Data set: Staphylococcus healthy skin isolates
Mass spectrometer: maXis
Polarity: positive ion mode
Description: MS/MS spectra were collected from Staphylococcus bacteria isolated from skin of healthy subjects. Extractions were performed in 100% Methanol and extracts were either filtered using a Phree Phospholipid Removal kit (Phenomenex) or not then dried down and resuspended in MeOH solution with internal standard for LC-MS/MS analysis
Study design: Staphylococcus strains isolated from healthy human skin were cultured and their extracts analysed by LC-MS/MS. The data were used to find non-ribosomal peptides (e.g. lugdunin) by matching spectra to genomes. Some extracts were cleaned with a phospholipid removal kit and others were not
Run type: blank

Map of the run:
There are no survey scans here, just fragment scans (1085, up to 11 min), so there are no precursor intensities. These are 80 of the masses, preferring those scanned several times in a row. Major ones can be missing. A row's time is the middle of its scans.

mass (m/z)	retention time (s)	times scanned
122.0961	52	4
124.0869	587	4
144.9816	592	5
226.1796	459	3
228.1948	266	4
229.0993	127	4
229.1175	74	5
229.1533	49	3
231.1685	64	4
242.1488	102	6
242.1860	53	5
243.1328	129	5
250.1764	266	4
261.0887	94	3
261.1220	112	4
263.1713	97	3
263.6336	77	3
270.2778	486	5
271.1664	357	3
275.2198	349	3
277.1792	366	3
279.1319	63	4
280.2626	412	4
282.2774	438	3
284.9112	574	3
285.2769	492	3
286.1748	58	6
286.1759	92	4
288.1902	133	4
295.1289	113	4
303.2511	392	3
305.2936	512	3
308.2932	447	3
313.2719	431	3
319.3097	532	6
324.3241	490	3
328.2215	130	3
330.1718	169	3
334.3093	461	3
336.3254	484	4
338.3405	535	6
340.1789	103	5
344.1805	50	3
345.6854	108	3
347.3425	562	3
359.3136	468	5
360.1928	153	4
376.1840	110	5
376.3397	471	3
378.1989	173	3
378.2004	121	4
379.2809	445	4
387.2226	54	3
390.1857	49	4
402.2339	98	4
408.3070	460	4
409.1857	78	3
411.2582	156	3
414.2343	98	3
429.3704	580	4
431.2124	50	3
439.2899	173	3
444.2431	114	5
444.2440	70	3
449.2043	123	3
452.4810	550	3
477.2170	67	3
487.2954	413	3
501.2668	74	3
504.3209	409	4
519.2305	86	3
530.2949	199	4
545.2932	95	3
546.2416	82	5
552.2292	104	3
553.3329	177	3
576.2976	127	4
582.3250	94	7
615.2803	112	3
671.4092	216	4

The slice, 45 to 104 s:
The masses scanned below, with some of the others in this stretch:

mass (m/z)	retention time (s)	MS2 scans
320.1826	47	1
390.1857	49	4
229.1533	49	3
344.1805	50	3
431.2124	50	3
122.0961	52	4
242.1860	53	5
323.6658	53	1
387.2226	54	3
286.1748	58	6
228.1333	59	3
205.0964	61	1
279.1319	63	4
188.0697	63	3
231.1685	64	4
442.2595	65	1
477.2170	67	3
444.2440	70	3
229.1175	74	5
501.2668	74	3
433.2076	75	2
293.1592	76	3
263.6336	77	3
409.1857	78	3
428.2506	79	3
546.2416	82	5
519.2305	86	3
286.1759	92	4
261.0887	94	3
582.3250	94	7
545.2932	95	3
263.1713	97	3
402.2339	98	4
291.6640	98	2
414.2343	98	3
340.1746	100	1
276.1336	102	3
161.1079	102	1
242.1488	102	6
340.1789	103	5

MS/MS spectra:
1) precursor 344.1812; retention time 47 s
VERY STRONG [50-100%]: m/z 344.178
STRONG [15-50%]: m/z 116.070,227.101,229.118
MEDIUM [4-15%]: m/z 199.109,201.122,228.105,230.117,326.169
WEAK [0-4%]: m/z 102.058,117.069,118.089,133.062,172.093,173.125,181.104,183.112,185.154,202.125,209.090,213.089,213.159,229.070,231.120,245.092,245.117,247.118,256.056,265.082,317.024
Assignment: Ion C15H26N3O6+, likely [M+H]+ of C15H25N3O6; structure open. Estimated probability 0.91.
Annotated peaks: m/z 116.070 C5H10NO2+; m/z 117.069 C9H9+; m/z 183.112 C9H15N2O2+ (C6H11NO4 lost); m/z 199.109 C9H15N2O3+ (C6H11NO3 lost); m/z 201.122 C9H17N2O3+ (C6H9NO3 lost); m/z 213.159 C11H21N2O2+ (C4H5NO4 lost); m/z 227.101 C10H15N2O4+ (C5H11NO2 lost); m/z 229.070 C10H13O6+ (C5H13N3 lost); m/z 229.118 C10H17N2O4+ (C5H9NO2 lost); m/z 230.117 C14H16NO2+; m/z 326.169 C15H24N3O5+ (H2O lost); m/z 344.178 C15H26N3O6+ precursor

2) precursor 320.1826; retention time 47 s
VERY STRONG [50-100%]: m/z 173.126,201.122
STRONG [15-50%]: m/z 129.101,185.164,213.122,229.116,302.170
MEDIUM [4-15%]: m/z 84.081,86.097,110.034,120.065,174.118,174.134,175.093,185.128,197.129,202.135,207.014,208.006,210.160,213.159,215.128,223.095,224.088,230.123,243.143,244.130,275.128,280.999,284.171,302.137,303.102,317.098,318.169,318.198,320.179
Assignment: Losses from the precursor: H2O to 302.170. By mass alone: 120.065 C4H10NO3+, 86.097 C5H12N+, 84.081 C5H10N+. Tentative formulas, best first: C13H26N3O6+, score 0.28. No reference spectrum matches.

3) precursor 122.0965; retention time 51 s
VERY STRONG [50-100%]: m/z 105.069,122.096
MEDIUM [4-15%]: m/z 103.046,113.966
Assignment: Ion formula C8H12N+; adduct and structure open. Estimated probability 1.00.
Annotated peaks: m/z 105.069 C8H9+ (NH3 lost); m/z 122.096 C8H12N+ precursor

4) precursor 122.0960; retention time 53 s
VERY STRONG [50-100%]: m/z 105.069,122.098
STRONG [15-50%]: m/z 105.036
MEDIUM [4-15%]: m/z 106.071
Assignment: Ion formula C8H12N+; adduct and structure open. Estimated probability 1.00.
Annotated peaks: m/z 105.069 C8H9+ (NH3 lost); m/z 122.098 C8H12N+ precursor

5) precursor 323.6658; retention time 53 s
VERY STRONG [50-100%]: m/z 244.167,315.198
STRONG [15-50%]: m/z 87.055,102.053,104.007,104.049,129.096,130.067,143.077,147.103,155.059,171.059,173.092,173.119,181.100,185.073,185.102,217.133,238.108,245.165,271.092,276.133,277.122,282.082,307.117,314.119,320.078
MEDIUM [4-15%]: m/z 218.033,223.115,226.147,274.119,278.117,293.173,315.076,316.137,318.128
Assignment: By mass alone: 102.053 C4H8NO2+, 87.055 C3H7N2O+. No formula scored well. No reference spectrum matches.

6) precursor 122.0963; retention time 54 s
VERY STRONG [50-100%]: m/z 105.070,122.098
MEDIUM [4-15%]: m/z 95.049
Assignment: Ion formula C8H12N+; adduct and structure open. Estimated probability 1.00. Likely class: Benzene and substituted derivatives.
Annotated peaks: m/z 105.070 C8H9+ (NH3 lost); m/z 122.098 C8H12N+ precursor

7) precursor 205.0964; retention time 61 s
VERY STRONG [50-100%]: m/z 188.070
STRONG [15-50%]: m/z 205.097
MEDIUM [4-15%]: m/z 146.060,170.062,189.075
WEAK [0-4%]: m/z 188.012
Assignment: [M+H]+ of C11H12N2O2, probably Tryptophan, NC(Cc1c[nH]c2ccccc12)C(=O)O. Estimated probability 0.82. Likely class: Indoles and derivatives.
Annotated peaks: m/z 146.060 C9H8NO+ (C2H5NO lost); m/z 170.062 C11H8NO+ (H2O + NH3 lost); m/z 188.070 C11H10NO2+ (NH3 lost); m/z 205.097 C11H13N2O2+ precursor
Candidates for C11H12N2O2 [M+H]+, with the chance of each: 82% Tryptophan, NC(Cc1c[nH]c2ccccc12)C(=O)O; 18% not listed

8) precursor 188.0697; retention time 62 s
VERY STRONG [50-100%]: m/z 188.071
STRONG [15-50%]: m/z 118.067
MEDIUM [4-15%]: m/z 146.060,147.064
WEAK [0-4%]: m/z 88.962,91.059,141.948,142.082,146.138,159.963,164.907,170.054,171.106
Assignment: Comes out with scan 7, and together they fit one molecule, C11H12N2O2, as [M+H]+ there and [M+H-NH3]+ here. So this ion is probably C11H10NO2+.
Annotated peaks: m/z 118.067 C8H8N+ (C3H2O2 lost); m/z 146.060 C9H8NO+ (C2H2O lost); m/z 188.071 C11H10NO2+ precursor

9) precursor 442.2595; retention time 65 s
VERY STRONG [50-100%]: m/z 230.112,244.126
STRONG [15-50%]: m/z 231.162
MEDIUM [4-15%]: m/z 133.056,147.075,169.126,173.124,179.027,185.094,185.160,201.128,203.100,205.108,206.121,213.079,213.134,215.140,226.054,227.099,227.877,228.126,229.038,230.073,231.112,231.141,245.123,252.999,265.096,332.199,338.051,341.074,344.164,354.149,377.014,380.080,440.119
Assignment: Ion C20H36N5O6+, likely [M+H]+ of C20H35N5O6; structure open. A better scan would help confirm this. Estimated probability 0.81.
Annotated peaks: m/z 201.128 C14H17O+; m/z 213.134 C9H17N4O2+; m/z 215.140 C10H19N2O3+; m/z 226.054 C7H8N5O4+; m/z 227.099 C5H15N4O6+; m/z 228.126 C12H14N5+; m/z 230.073 C15H8N3+; m/z 231.162 C13H19N4+; m/z 244.126 C5H18N5O6+ (C15H18 lost); m/z 245.123 C9H17N4O4+ (C11H19NO2 lost); m/z 332.199 C18H26N3O3+
Candidates for C20H35N5O6 [M+H]+, with the chance of each: 7% CCC(C)C(N)C(=O)NC(C(=O)N1CCCC1C(=O)NC(CC(N)=O)C(=O)O)C(C)C (in silico); 3% CC(C)CC(N)C(=O)NC(C(=O)N1CCCC1C(=O)NC(CC(N)=O)C(=O)O)C(C)C (in silico); 90% not listed

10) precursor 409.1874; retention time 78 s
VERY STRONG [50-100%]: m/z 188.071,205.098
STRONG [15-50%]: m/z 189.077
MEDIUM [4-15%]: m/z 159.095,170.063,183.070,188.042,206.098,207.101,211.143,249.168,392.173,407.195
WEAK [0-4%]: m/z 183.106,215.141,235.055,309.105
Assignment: Ion formula C22H25N4O4+; adduct and structure open. Estimated probability 0.98. Likely class: Indoles and derivatives.
Annotated peaks: m/z 188.071 C11H10NO2+; m/z 189.077 C9H9N4O+; m/z 205.098 C11H13N2O2+; m/z 207.101 C12H15O3+; m/z 211.143 C11H19N2O2+ (C11H6N2O2 lost)

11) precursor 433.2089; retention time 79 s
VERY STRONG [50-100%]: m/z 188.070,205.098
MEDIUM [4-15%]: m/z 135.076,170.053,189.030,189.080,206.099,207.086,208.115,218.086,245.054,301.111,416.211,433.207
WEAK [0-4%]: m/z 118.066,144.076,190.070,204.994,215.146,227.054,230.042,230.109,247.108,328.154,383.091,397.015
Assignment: Ion formula C19H30N4NaO6+; adduct and structure open. Another ion of the same compound would help confirm this. Estimated probability 0.91.
Annotated peaks: m/z 135.076 C4H11N2O3+; m/z 170.053 C4H9N3NaO3+

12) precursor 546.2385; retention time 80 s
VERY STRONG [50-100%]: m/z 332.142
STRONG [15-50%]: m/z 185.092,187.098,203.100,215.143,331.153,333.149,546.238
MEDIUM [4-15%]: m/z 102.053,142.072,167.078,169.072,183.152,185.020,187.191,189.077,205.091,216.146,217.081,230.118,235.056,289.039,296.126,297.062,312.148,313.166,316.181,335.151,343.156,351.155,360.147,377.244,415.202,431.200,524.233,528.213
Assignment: Ion C22H36N5O11+, likely [M+H]+ of C22H35N5O11; structure open. A better scan would help confirm this. Estimated probability 0.82.
Annotated peaks: m/z 185.020 C6H5N2O5+; m/z 185.092 C8H13N2O3+; m/z 187.191 C9H23N4+; m/z 205.091 C6H13N4O4+; m/z 215.143 C15H19O+; m/z 217.081 C8H13N2O5+; m/z 230.118 C14H16NO2+; m/z 312.148 C9H22N5O7+; m/z 313.166 C16H25O6+; m/z 333.149 C10H25N2O10+; m/z 351.155 C17H23N2O6+ (C5H13N3O5 lost); m/z 377.244 C21H33N2O4+ (CH3N3O7 lost); m/z 546.238 C22H36N5O11+ precursor
Candidates for C22H35N5O11 [M+H]+, with the chance of each: 8% CC(C)C(NC(=O)C(N)CC(=O)O)C(=O)N1CCCC1C(=O)NC(CO)C(=O)NC(CCC(=O)O)C(=O)O (in silico); 3% CC(C)C(N)C(=O)NC(CC(=O)O)C(=O)N1CCCC1C(=O)NC(CO)C(=O)NC(CCC(=O)O)C(=O)O (in silico); 89% not listed

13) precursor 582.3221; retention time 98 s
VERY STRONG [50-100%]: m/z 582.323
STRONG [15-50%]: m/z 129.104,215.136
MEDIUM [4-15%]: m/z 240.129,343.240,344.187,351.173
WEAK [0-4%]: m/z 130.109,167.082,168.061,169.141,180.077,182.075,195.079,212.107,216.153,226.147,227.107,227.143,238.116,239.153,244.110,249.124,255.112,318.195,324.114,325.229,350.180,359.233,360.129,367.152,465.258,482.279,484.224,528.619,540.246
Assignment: Ion C26H44N7O8+, likely [M+H]+ of C26H43N7O8; structure open. Estimated probability 0.92. Likely class: Polypeptides. A better scan would help confirm this.
Annotated peaks: m/z 129.104 C6H13N2O+; m/z 167.082 C8H11N2O2+; m/z 180.077 C8H10N3O2+; m/z 195.079 C14H11O+; m/z 227.107 C15H15O2+; m/z 240.129 C6H18N5O5+; m/z 249.124 C13H17N2O3+; m/z 255.112 C15H15N2O2+; m/z 324.114 C9H18N5O8+; m/z 325.229 C21H29N2O+; m/z 343.240 C21H31N2O2+; m/z 351.173 C14H27N2O8+; m/z 359.233 C21H31N2O3+; m/z 360.129 C11H18N7O7+; m/z 367.152 C17H23N2O7+; m/z 582.323 C26H44N7O8+ precursor
Candidates for C26H43N7O8 [M+H]+, with the chance of each: 15% CC(C)C(NC(=O)C1CCCN1C(=O)C(CCCCN)NC(=O)C(CCC(N)=O)NC(=O)C1CCC(=O)N1)C(=O)O (in silico); 85% not listed

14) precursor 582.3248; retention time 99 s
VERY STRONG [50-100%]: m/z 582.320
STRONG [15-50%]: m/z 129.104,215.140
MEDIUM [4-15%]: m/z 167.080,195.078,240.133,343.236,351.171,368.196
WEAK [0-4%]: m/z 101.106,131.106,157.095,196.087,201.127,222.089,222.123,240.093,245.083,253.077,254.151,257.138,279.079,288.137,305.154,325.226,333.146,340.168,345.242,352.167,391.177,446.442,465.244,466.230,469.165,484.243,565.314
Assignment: Ion C26H44N7O8+, likely [M+H]+ of C26H43N7O8; structure open. Estimated probability 0.91. Likely class: Polypeptides.
Annotated peaks: m/z 101.106 C5H13N2+; m/z 129.104 C6H13N2O+; m/z 196.087 C12H10N3+; m/z 201.127 C14H17O+; m/z 222.123 C11H16N3O2+; m/z 240.093 C5H14N5O6+; m/z 333.146 C17H21N2O5+; m/z 352.167 C13H26N3O8+; m/z 466.230 C21H32N5O7+ (C5H12N2O lost); m/z 484.243 C21H34N5O8+ (C5H10N2 lost); m/z 582.320 C26H44N7O8+ precursor
Candidates for C26H43N7O8 [M+H]+, with the chance of each: 17% CC(C)C(NC(=O)C1CCCN1C(=O)C(CCCCN)NC(=O)C(CCC(N)=O)NC(=O)C1CCC(=O)N1)C(=O)O (in silico); 83% not listed

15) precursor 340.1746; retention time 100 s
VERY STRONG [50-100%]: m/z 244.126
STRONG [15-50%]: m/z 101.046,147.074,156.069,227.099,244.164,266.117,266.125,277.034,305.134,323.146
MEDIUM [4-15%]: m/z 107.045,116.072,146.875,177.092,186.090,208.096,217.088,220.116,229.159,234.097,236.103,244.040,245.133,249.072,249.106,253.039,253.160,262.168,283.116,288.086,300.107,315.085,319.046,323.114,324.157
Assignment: Tentative composition C17H26NO6+. Much of the strong signal is not assigned to this ion.

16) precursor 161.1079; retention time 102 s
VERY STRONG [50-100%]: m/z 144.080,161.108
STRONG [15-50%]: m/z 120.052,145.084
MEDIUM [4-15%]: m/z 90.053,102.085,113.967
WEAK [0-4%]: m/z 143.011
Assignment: Ion C10H13N2+, likely [M+H]+ of C10H12N2; structure open. Estimated probability 0.74. Likely class: Indoles and derivatives.
Annotated peaks: m/z 144.080 C10H10N+ (NH3 lost); m/z 161.108 C10H13N2+ precursor
Candidates for C10H12N2 [M+H]+, with the chance of each: 35% Tryptamine, NCCc1c[nH]c2ccccc12; 65% not listed

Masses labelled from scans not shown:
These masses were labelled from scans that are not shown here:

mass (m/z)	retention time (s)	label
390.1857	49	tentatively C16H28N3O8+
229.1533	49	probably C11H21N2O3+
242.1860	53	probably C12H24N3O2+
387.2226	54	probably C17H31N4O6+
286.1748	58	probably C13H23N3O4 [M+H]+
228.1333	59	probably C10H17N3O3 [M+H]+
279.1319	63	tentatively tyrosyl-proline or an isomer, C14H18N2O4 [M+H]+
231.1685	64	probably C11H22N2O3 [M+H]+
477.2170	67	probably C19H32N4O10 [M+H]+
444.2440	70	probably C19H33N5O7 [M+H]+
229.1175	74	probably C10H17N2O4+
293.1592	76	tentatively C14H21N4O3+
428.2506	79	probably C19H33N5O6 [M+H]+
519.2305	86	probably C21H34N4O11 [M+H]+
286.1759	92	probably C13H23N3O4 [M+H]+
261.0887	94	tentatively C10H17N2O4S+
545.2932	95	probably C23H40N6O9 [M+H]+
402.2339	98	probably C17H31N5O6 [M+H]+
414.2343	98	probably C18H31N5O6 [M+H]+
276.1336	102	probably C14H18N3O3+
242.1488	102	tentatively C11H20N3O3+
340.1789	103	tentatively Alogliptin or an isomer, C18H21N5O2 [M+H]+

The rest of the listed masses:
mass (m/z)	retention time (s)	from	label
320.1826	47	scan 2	unknown
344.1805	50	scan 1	probably C15H25N3O6 [M+H]+
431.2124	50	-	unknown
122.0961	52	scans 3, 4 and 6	C8H12N+
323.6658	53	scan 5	unknown
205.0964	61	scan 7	likely Tryptophan, C11H12N2O2 [M+H]+
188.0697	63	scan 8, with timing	probably [M+H-NH3]+ of the molecule that gives 205.0964 (likely Tryptophan)
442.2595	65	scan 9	probably C20H35N5O6 [M+H]+
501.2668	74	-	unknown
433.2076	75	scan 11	probably C19H30N4NaO6+
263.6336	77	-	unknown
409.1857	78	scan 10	C22H25N4O4+
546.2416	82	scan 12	probably C22H35N5O11 [M+H]+
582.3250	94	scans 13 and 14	probably C26H43N7O8 [M+H]+
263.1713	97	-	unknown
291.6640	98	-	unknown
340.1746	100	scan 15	tentatively C17H26NO6+ (the spectrum may be mixed)
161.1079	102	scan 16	probably C10H12N2 [M+H]+

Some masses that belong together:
- At 61 s, 2 masses probably come from one molecule, likely Tryptophan (C11H12N2O2): 205.0964 [M+H]+ and 188.0697 [M+H-NH3]+.